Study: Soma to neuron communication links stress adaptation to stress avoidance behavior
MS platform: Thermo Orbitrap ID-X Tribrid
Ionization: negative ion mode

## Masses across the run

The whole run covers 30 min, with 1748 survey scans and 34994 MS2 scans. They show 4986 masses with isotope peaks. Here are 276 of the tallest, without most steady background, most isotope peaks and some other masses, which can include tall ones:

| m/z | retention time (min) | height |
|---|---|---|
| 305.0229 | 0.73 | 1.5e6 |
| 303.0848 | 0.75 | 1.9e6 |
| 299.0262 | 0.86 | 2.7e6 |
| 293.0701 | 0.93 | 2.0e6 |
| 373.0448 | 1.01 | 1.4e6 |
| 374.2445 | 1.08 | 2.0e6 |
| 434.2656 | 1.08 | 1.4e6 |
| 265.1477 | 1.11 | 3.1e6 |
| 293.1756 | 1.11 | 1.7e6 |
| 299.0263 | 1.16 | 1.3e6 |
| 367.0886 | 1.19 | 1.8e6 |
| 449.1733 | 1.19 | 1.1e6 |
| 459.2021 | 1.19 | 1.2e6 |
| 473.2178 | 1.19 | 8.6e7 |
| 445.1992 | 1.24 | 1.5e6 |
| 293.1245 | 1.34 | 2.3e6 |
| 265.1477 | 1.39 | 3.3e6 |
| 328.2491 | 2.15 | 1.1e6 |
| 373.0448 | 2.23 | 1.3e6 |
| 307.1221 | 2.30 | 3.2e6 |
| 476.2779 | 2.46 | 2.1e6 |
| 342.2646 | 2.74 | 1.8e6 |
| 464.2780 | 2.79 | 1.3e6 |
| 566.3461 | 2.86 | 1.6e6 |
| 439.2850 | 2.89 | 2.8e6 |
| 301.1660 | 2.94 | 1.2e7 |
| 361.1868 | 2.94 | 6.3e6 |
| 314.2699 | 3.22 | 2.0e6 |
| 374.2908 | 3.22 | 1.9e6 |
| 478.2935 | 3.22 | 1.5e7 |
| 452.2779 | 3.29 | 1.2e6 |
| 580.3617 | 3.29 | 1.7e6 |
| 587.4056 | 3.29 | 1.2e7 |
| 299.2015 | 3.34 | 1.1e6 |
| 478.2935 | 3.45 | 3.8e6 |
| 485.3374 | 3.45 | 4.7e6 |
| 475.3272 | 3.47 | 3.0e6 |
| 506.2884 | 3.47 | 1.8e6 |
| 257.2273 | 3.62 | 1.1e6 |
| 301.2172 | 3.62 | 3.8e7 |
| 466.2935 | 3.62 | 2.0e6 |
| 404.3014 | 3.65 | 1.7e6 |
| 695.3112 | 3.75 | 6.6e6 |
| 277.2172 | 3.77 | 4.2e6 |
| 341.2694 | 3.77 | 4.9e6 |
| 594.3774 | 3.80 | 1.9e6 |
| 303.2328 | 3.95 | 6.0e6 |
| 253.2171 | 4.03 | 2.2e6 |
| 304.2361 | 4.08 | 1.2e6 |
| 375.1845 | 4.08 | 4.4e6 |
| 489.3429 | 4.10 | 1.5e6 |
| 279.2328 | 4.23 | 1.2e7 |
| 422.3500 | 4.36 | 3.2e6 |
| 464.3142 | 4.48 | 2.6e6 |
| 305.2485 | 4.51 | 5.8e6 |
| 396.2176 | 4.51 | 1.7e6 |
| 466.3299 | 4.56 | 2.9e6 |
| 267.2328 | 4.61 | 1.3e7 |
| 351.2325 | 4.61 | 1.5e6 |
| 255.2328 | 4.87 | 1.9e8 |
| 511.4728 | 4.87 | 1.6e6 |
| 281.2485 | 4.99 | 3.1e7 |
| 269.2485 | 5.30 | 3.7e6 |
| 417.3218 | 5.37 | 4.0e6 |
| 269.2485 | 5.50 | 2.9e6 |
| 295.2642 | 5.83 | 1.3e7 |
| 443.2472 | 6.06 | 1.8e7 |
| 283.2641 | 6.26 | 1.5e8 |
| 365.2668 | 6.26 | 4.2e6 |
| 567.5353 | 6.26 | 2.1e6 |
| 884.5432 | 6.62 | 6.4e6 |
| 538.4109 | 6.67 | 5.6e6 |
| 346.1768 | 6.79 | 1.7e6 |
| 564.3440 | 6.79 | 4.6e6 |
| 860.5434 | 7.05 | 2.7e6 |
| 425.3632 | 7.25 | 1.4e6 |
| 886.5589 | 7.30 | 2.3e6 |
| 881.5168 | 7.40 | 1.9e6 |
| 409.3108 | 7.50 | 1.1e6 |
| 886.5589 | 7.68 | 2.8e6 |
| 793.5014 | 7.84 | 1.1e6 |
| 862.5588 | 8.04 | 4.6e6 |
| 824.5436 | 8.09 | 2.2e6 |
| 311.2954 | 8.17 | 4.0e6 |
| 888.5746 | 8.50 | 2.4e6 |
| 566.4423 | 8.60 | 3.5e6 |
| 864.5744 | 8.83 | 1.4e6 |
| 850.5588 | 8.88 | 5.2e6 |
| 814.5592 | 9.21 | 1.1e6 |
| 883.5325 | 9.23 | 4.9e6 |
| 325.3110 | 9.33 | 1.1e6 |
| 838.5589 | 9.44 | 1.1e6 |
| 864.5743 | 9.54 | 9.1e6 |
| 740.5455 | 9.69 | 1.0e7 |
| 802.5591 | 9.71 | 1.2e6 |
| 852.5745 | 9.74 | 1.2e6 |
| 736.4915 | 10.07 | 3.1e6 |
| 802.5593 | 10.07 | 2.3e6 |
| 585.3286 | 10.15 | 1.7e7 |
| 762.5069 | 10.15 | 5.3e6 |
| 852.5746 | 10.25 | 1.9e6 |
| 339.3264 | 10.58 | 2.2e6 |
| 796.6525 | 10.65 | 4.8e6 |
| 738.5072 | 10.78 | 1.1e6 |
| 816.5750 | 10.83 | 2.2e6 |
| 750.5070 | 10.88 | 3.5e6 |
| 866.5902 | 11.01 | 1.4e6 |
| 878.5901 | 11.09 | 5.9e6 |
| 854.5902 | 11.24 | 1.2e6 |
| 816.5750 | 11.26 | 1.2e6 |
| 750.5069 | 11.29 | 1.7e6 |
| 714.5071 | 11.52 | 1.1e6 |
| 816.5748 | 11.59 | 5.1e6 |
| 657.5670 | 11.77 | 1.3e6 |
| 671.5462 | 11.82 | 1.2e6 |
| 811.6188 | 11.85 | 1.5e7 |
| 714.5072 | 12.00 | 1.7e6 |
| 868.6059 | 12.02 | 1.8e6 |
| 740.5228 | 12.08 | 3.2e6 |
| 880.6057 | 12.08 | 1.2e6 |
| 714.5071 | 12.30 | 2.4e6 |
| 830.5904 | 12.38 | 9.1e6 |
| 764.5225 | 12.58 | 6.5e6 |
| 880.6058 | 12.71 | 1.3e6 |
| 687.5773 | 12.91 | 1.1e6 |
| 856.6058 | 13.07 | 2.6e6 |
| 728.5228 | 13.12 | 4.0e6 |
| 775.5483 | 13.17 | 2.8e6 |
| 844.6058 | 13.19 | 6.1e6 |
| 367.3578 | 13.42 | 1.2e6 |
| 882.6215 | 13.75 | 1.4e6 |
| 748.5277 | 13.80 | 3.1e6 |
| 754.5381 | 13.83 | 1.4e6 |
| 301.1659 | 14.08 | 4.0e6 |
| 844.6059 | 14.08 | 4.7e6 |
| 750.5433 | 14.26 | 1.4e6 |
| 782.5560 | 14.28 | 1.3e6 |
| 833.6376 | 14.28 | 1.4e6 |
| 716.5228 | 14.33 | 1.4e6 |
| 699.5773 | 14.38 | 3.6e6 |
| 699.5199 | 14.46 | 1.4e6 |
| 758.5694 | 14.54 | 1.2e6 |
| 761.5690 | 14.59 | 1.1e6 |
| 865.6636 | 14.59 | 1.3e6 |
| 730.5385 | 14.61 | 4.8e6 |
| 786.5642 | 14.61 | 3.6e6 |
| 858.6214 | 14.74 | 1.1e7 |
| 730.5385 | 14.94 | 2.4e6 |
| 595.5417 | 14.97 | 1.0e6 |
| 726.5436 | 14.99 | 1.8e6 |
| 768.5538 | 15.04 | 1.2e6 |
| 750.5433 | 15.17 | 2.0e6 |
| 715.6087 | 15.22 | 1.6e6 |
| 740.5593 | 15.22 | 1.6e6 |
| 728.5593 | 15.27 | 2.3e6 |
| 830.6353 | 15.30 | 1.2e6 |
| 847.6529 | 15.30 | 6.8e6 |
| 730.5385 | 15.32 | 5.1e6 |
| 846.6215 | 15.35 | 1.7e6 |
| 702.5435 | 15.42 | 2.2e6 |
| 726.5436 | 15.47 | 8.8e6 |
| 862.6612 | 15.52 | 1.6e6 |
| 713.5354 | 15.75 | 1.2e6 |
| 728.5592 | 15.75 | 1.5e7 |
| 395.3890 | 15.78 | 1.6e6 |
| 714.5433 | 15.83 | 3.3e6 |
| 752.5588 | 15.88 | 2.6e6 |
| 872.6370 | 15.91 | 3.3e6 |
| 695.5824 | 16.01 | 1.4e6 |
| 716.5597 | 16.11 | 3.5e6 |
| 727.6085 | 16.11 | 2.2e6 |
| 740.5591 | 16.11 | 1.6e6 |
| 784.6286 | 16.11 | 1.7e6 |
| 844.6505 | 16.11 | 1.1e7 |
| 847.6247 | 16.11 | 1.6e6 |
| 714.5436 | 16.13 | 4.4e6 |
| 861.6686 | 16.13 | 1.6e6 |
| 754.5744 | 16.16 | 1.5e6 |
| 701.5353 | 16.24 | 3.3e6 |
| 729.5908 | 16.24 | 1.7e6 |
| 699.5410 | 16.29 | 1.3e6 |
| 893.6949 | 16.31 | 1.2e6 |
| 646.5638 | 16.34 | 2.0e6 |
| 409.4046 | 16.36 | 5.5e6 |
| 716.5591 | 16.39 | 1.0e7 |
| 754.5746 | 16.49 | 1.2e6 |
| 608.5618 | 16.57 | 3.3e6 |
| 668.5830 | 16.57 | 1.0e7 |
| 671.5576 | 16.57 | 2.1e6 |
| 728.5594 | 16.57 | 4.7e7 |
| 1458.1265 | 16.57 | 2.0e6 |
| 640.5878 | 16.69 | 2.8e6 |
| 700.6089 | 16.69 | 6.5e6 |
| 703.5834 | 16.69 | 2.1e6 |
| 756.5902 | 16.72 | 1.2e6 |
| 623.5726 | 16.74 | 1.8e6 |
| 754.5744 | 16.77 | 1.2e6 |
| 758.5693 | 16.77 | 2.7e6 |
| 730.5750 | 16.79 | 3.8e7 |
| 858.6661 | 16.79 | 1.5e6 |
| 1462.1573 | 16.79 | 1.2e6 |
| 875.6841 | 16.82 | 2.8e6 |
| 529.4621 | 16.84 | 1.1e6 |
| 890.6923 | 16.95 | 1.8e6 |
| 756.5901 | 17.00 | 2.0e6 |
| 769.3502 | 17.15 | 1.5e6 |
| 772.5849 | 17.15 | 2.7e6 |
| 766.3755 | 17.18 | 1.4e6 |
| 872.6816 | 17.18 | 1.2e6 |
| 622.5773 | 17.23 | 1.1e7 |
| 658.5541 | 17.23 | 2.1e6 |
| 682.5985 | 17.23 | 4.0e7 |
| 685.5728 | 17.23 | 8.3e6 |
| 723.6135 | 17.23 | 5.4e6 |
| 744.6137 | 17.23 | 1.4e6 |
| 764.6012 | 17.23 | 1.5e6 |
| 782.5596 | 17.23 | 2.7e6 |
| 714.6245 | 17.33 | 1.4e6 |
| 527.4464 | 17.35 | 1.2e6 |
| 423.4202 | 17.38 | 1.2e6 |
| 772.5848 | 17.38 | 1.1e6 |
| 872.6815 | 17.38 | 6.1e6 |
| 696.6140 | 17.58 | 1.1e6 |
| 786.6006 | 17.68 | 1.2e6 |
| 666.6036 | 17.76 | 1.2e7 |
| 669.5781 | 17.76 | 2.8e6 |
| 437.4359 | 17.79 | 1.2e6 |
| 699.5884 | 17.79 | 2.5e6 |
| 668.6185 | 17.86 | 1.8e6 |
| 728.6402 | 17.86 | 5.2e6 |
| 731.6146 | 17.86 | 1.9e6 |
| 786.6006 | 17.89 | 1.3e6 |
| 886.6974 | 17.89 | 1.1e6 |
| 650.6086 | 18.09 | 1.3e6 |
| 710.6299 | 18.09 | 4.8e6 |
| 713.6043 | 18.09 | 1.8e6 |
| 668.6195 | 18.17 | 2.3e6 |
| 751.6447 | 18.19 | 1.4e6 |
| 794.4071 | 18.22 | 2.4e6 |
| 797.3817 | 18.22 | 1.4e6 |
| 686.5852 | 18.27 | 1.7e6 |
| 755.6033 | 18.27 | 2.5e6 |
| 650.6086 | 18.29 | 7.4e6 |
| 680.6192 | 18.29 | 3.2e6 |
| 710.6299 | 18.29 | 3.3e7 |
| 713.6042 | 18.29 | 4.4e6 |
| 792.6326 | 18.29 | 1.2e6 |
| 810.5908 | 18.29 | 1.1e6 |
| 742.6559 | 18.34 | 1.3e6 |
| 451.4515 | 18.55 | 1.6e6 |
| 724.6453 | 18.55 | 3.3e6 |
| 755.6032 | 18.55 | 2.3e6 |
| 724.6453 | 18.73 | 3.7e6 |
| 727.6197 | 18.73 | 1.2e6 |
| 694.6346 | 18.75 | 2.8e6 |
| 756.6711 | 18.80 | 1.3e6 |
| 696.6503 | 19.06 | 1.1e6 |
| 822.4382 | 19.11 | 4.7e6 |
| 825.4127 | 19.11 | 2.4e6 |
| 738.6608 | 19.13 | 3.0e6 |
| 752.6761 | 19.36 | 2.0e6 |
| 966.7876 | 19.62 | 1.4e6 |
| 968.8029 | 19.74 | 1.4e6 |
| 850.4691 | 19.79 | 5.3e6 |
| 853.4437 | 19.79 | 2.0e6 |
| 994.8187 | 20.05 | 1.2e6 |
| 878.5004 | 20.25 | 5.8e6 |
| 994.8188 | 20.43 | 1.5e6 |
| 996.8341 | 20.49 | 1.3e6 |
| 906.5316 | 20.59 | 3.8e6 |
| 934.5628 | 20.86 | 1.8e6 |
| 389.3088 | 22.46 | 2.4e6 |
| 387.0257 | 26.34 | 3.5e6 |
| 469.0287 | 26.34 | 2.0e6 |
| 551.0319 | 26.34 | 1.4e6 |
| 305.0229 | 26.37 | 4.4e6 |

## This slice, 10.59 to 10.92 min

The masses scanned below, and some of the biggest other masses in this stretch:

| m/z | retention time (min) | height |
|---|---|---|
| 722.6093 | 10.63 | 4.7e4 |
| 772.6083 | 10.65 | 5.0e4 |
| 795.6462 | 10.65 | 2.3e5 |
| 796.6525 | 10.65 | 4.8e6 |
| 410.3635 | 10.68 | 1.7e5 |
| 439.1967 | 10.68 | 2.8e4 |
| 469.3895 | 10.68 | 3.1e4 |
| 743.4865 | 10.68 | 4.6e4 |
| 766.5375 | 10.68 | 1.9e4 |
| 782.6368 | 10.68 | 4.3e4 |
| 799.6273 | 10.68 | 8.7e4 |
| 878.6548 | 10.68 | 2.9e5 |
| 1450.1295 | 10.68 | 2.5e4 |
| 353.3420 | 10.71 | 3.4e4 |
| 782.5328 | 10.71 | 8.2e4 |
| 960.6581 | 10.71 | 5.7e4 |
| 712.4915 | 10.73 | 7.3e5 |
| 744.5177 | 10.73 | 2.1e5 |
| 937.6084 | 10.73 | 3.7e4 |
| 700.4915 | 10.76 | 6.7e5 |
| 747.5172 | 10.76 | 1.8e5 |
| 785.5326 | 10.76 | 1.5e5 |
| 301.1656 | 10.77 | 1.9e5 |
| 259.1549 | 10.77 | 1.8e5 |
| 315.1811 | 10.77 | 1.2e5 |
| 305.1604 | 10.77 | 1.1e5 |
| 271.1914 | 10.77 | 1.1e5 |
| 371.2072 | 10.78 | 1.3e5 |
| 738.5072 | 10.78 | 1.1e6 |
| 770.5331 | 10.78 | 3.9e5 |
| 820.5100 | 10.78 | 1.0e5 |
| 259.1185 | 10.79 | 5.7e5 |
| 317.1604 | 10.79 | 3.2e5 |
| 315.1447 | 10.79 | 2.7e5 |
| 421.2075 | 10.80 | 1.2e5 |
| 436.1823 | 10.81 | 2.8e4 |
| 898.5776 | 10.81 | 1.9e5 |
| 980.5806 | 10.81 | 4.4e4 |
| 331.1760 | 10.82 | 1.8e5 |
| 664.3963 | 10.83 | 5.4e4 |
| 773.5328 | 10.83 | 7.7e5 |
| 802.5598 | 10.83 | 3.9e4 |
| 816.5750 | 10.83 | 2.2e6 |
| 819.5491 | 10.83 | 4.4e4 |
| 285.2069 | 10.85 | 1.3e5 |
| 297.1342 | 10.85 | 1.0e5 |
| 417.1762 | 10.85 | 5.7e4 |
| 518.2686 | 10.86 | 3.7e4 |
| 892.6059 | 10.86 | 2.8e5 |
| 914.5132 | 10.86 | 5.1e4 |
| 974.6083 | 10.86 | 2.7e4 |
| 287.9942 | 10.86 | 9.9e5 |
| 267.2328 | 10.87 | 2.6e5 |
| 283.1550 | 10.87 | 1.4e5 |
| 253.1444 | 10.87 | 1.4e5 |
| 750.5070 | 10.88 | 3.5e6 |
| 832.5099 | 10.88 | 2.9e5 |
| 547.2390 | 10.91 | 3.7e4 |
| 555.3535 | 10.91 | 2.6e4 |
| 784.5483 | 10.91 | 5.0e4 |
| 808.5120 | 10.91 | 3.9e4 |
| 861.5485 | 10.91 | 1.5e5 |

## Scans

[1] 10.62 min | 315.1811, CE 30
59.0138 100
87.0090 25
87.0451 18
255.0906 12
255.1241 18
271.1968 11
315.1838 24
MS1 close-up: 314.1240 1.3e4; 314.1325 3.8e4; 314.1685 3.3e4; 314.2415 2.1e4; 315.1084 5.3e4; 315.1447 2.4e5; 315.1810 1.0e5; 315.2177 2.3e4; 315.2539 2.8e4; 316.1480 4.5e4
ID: Composition C16H27O6-; not identified further. Confidence 0.99.
Assigned peaks: 59.0138 = C2H3O2- | 87.0090 = C3H3O3- | 87.0451 = C4H7O2- | 255.1241 = C13H19O5- | 315.1838 = precursor

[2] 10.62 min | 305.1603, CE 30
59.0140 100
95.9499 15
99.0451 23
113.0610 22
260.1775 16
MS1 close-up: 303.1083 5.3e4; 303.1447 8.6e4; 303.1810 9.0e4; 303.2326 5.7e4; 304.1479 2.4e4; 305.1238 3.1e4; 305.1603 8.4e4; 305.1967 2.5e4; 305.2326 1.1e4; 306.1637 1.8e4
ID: Composition C14H25O7-; not identified further. Confidence 0.91.
Assigned peaks: 59.0140 = C2H3O2- | 99.0451 = C5H7O2- | 113.0610 = C6H9O2-

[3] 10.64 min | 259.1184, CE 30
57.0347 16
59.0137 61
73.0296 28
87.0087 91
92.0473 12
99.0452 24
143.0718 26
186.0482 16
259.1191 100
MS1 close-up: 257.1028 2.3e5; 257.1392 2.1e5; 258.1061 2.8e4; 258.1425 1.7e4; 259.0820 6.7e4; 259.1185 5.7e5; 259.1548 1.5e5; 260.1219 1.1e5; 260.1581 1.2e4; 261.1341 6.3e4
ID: Composition C12H19O6-; not identified further. Confidence 1.00.
Assigned peaks: 57.0347 = C3H5O- | 59.0137 = C2H3O2- | 73.0296 = C3H5O2- | 87.0087 = C3H3O3- | 99.0452 = C5H7O2- | 143.0718 = C7H11O3- | 259.1191 = precursor

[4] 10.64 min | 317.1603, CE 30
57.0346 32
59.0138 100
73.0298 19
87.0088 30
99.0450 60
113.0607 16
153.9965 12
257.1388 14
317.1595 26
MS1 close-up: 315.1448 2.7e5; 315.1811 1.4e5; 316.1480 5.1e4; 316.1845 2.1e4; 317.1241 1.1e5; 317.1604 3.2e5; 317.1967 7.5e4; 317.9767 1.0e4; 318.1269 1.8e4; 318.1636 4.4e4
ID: Composition C15H25O7-; not identified further. Confidence 0.92.
Assigned peaks: 57.0346 = C3H5O- | 59.0138 = C2H3O2- | 73.0298 = C3H5O2- | 87.0088 = C3H3O3- | 99.0450 = C5H7O2- | 113.0607 = C6H9O2- | 257.1388 = C13H21O5- | 317.1595 = precursor

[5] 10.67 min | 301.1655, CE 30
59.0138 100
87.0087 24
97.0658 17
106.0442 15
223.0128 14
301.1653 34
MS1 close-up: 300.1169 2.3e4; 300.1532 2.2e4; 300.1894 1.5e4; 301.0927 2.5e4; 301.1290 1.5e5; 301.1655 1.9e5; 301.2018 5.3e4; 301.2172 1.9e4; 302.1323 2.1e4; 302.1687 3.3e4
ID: Composition C15H25O6-; not identified further. Confidence 0.95.
Assigned peaks: 59.0138 = C2H3O2- | 87.0087 = C3H3O3- | 97.0658 = C6H9O- | 301.1653 = precursor

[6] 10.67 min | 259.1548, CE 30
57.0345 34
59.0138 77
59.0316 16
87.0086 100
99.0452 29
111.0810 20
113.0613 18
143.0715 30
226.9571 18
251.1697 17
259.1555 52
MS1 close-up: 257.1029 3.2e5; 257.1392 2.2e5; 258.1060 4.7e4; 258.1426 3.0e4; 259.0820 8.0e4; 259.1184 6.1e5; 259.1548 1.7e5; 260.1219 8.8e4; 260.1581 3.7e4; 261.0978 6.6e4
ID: Composition C13H23O5-; not identified further. Confidence 1.00.
Assigned peaks: 57.0345 = C3H5O- | 59.0138 = C2H3O2- | 87.0086 = C3H3O3- | 99.0452 = C5H7O2- | 111.0810 = C7H11O- | 113.0613 = C6H9O2- | 143.0715 = C7H11O3- | 259.1555 = precursor

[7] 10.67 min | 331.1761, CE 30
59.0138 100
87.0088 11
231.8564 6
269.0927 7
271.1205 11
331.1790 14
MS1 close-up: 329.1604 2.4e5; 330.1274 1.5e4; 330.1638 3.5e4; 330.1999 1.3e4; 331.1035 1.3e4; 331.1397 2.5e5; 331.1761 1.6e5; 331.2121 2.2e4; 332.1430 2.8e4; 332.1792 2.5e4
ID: Composition C16H27O7-; not identified further. Confidence 0.98.
Assigned peaks: 59.0138 = C2H3O2- | 87.0088 = C3H3O3- | 331.1790 = precursor

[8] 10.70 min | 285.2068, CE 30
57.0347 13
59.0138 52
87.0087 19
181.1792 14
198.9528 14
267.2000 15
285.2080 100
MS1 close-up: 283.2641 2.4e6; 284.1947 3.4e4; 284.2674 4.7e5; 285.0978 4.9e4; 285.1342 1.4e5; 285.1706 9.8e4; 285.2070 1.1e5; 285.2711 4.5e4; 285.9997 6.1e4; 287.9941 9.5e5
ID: Composition C16H29O4-; not identified further. Confidence 0.99.
Assigned peaks: 57.0347 = C3H5O- | 59.0138 = C2H3O2- | 87.0087 = C3H3O3- | 285.2080 = precursor

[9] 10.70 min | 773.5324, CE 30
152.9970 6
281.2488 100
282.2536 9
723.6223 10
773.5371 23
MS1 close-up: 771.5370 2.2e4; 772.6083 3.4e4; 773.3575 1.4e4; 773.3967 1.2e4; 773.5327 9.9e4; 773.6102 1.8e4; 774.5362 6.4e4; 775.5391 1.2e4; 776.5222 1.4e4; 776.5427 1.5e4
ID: Fragments are those of a phosphatidylglycerol (or its isomer BMP). Mass fits PG 18:1_18:1, C42H79O10P, as [M-H]-.
Assigned peaks: 281.2488 = C18H33O2- | 773.5371 = precursor

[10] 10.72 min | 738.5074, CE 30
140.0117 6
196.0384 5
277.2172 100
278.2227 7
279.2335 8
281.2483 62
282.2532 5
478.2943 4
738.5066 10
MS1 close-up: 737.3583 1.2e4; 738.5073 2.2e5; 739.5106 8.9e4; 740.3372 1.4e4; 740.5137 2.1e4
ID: Fragments are those of a phosphatidylethanolamine. Mass fits PE 18:1_18:3, C41H74NO8P, as [M-H]-.
Assigned peaks: 140.0117 = C2H7NO4P- | 196.0384 = C5H11NO5P- | 277.2172 = C18H29O2- | 279.2335 = C18H31O2- | 281.2483 = C18H33O2- | 478.2943 = C23H45NO7P- | 738.5066 = precursor

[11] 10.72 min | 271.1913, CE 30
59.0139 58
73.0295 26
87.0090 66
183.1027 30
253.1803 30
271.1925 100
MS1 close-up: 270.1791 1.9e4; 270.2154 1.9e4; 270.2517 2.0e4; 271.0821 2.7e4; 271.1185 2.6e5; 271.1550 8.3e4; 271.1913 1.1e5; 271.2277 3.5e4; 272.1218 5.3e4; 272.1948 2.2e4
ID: Composition C15H27O4-; not identified further. Confidence 1.00.
Assigned peaks: 59.0139 = C2H3O2- | 73.0295 = C3H5O2- | 87.0090 = C3H3O3- | 183.1027 = C10H15O3- | 253.1803 = C15H25O3- | 271.1925 = precursor

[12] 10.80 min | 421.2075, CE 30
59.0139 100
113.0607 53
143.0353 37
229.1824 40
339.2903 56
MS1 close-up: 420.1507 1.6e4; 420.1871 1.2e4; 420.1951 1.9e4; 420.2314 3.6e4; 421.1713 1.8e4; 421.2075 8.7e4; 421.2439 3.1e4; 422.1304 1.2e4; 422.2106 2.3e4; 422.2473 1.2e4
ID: Ion formula probably C19H33O10-. This scan alone may not settle the call. Confidence 0.71.
Assigned peaks: 59.0139 = C2H3O2- | 113.0607 = C6H9O2- | 143.0353 = C6H7O4-

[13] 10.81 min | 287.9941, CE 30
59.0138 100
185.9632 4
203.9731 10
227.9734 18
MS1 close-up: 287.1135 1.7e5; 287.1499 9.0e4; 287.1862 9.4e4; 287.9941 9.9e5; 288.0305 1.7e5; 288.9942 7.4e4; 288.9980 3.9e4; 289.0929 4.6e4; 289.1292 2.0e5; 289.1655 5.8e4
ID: Losses from the precursor: C2H4O2 to 227.9734. Tentative formulas, best first: C8H8N3O5P2-, score 0.67; C6H11NO8PS-, score 0.26. If right, neutral C8H9N3O5P2, [M-H]-. If C8H8N3O5P2-: assigned product ions: 227.9734 C6H4N3O3P2-, 203.9731 C4H4N3O3P2-, 59.0138 C2H3O2-. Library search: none.

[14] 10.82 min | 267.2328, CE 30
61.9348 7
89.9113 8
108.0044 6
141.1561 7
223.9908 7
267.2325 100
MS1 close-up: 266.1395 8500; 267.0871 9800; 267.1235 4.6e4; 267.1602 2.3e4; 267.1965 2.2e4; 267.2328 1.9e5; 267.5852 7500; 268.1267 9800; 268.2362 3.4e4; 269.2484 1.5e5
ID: Composition C17H31O2-; not identified further. Possibly formed in the source.

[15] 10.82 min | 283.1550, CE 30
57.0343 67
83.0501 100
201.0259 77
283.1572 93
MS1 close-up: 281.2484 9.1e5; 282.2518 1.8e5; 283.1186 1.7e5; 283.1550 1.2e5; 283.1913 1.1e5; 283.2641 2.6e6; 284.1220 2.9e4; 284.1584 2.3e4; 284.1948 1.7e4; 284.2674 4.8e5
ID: Composition C15H23O5-; not identified further. This scan alone may not settle the call. Confidence 0.93. The spectrum may be mixed.
Assigned peaks: 57.0343 = C3H5O- | 83.0501 = C5H7O- | 283.1572 = precursor

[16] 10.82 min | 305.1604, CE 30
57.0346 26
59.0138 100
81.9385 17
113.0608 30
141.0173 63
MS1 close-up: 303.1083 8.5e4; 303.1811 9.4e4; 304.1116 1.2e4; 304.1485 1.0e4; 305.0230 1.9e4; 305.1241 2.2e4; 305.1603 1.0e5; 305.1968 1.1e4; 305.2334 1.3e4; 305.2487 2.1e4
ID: Ion formula probably C14H25O7-. This scan alone may not settle the call. Confidence 0.82.
Assigned peaks: 57.0346 = C3H5O- | 59.0138 = C2H3O2- | 113.0608 = C6H9O2-

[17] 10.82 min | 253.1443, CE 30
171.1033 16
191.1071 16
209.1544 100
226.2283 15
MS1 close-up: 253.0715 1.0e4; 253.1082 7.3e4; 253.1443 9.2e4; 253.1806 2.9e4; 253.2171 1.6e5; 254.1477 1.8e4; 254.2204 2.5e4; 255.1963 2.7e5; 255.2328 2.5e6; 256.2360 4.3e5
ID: Likely formula C14H22O4 ([M-H]-, ion C14H21O4-). Confidence 0.85. The spectrum may be mixed.
Assigned peaks: 171.1033 = C9H15O3- | 191.1071 = C12H15O2- | 209.1544 = C13H21O2-
Possible structures for C14H22O4 [M-H]- (probability): C=C1C(=O)OC(CCCCCCCC)C1C(=O)O, p=0.26 | 4-methyl-2-octyl-5-oxo-2H-furan-3-carboxylic acid, CCCCCCCCC1OC(=O)C(C)=C1C(=O)O, p=0.04 | none of these, p=0.70

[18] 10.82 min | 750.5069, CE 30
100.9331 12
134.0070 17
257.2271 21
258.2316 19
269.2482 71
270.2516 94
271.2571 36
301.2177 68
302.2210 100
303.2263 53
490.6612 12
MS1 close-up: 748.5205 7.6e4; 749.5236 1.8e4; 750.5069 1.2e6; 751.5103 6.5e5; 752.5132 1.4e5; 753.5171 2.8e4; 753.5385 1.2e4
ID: Composition C42H73NO8P-; not identified further. Much of the strong signal is not assigned to this ion.

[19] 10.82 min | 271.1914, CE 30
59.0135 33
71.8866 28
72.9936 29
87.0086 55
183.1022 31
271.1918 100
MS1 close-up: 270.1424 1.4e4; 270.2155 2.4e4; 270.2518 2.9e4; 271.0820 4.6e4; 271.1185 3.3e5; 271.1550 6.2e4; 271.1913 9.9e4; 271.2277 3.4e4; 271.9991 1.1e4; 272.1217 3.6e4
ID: Ion formula probably C15H27O4-. Confidence 0.86. The spectrum may be mixed.
Assigned peaks: 59.0135 = C2H3O2- | 72.9936 = C2HO3- | 87.0086 = C3H3O3- | 183.1022 = C10H15O3- | 271.1918 = precursor

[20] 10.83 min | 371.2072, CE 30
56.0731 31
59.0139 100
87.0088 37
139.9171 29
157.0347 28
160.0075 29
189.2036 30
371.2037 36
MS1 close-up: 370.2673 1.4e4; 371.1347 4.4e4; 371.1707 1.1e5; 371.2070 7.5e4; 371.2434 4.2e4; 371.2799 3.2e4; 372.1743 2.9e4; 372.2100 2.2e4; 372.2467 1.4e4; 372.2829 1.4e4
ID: Composition C19H31O7-; not identified further. This scan alone may not settle the call. Confidence 0.93. The spectrum may be mixed.
Assigned peaks: 59.0139 = C2H3O2- | 87.0088 = C3H3O3- | 371.2037 = precursor

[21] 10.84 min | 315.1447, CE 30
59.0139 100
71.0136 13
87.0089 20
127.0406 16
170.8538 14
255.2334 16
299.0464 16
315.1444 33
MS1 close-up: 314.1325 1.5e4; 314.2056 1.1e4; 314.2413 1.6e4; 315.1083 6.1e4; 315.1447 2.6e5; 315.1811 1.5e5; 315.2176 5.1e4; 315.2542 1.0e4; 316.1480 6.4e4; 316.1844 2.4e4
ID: Composition C15H23O7-; not identified further. This scan alone may not settle the call. Confidence 0.92. The spectrum may be mixed.
Assigned peaks: 59.0139 = C2H3O2- | 71.0136 = C3H3O2- | 87.0089 = C3H3O3- | 127.0406 = C6H7O3- | 315.1444 = precursor

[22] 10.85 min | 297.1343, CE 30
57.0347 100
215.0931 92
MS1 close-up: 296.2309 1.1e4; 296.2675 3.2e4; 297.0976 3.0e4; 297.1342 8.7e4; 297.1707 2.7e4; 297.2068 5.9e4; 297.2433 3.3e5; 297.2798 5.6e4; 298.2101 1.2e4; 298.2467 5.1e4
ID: Ion formula probably C15H21O6-. This scan alone may not settle the call. Confidence 0.85. The spectrum may be mixed.
Assigned peaks: 57.0347 = C3H5O- | 215.0931 = C10H15O5-

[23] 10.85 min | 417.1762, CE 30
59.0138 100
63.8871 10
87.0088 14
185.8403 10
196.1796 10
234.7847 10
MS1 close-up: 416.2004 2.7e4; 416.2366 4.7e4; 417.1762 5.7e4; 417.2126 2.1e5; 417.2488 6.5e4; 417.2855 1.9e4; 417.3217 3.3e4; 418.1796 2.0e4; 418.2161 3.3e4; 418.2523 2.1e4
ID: Ion formula probably C19H29O10-. Confidence 0.65. The spectrum may be mixed.
Assigned peaks: 59.0138 = C2H3O2- | 87.0088 = C3H3O3-

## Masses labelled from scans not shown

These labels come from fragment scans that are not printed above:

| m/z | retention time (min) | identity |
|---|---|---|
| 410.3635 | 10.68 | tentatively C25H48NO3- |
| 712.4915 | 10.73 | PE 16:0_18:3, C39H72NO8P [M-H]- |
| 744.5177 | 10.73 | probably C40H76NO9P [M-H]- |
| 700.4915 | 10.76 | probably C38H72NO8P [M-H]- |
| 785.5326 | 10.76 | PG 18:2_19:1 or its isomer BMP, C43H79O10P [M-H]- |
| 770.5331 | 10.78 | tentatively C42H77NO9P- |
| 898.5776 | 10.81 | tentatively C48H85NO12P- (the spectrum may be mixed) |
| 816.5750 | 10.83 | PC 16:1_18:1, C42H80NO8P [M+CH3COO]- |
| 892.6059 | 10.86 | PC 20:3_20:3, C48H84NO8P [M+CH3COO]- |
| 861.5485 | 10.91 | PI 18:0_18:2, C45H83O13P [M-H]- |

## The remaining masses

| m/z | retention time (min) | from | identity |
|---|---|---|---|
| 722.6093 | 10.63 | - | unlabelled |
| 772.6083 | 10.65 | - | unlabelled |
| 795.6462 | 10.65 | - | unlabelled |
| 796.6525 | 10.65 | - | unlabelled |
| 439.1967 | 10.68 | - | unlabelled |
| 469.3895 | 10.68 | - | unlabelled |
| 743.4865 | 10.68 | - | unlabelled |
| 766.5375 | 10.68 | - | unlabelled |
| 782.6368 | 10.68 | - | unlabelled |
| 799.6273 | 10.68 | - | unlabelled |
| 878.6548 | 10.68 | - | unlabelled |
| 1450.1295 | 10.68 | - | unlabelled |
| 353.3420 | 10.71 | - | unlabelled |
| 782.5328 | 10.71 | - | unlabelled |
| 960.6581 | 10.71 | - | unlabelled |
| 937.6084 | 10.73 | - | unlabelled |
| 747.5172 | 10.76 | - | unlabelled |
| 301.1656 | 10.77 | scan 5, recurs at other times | C15H25O6- (perhaps background, or a peak's tail) |
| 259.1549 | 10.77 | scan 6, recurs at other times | C13H23O5- (perhaps background, or a peak's tail) |
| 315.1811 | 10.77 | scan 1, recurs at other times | C16H27O6- (perhaps background, or a peak's tail) |
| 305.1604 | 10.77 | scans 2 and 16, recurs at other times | C14H25O7- (perhaps background, or a peak's tail) |
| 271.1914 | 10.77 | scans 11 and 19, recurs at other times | C15H27O4- (perhaps background, or a peak's tail) |
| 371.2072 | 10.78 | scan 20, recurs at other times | probably C19H31O7- (the spectrum may be mixed) (perhaps background, or a peak's tail) |
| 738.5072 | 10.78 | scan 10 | PE 18:1_18:3, C41H74NO8P [M-H]- |
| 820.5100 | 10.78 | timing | probably [M-H+CH3COONa]- of the molecule that gives 738.5072 (PE 18:1_18:3) |
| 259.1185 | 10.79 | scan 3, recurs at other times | C12H19O6- (perhaps background, or a peak's tail) |
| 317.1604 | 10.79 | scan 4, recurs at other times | C15H25O7- (perhaps background, or a peak's tail) |
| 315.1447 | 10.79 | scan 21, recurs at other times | probably C15H23O7- (the spectrum may be mixed) (perhaps background, or a peak's tail) |
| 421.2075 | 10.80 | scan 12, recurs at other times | tentatively C19H33O10- (perhaps background, or a peak's tail) |
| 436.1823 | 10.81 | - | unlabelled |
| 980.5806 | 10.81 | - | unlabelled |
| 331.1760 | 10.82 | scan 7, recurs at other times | C16H27O7- (perhaps background, or a peak's tail) |
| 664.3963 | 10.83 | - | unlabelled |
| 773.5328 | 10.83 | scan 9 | PG 18:1_18:1 or its isomer BMP, C42H79O10P [M-H]- |
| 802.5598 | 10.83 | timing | probably [M+HCOO]- of the molecule that gives 816.5750 (PC 16:1_18:1) |
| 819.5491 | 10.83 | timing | probably [M+NO3]- of the molecule that gives 816.5750 (PC 16:1_18:1) |
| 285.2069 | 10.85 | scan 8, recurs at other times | C16H29O4- (perhaps background, or a peak's tail) |
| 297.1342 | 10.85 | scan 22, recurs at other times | tentatively C15H21O6- (the spectrum may be mixed) (perhaps background, or a peak's tail) |
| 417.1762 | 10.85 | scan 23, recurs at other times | tentatively C19H29O10- (the spectrum may be mixed) (perhaps background, or a peak's tail) |
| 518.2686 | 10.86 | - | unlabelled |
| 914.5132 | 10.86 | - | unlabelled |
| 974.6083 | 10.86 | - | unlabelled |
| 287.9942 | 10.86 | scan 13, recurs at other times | unlabelled (perhaps background, or a peak's tail) |
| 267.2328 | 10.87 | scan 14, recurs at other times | probably C17H31O2- (perhaps background, or a peak's tail) |
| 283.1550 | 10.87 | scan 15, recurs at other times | probably C15H23O5- (the spectrum may be mixed) (perhaps background, or a peak's tail) |
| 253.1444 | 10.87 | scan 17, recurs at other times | probably C14H22O4 [M-H]- (the spectrum may be mixed) (perhaps background, or a peak's tail) |
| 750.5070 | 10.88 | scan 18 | probably C42H73NO8P- (the spectrum may be mixed) |
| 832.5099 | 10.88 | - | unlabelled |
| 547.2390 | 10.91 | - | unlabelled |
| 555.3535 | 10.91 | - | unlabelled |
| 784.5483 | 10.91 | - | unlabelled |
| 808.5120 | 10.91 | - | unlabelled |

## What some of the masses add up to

- At 10.78 min, 2 masses probably come from one molecule, PE 18:1_18:3 (C41H74NO8P): 738.5072 [M-H]- and 820.5100 [M-H+CH3COONa]-.
- At 10.83 min, 3 masses probably come from one molecule, PC 16:1_18:1 (C42H80NO8P): 816.5750 [M+CH3COO]-, 802.5598 [M+HCOO]- and 819.5491 [M+NO3]-.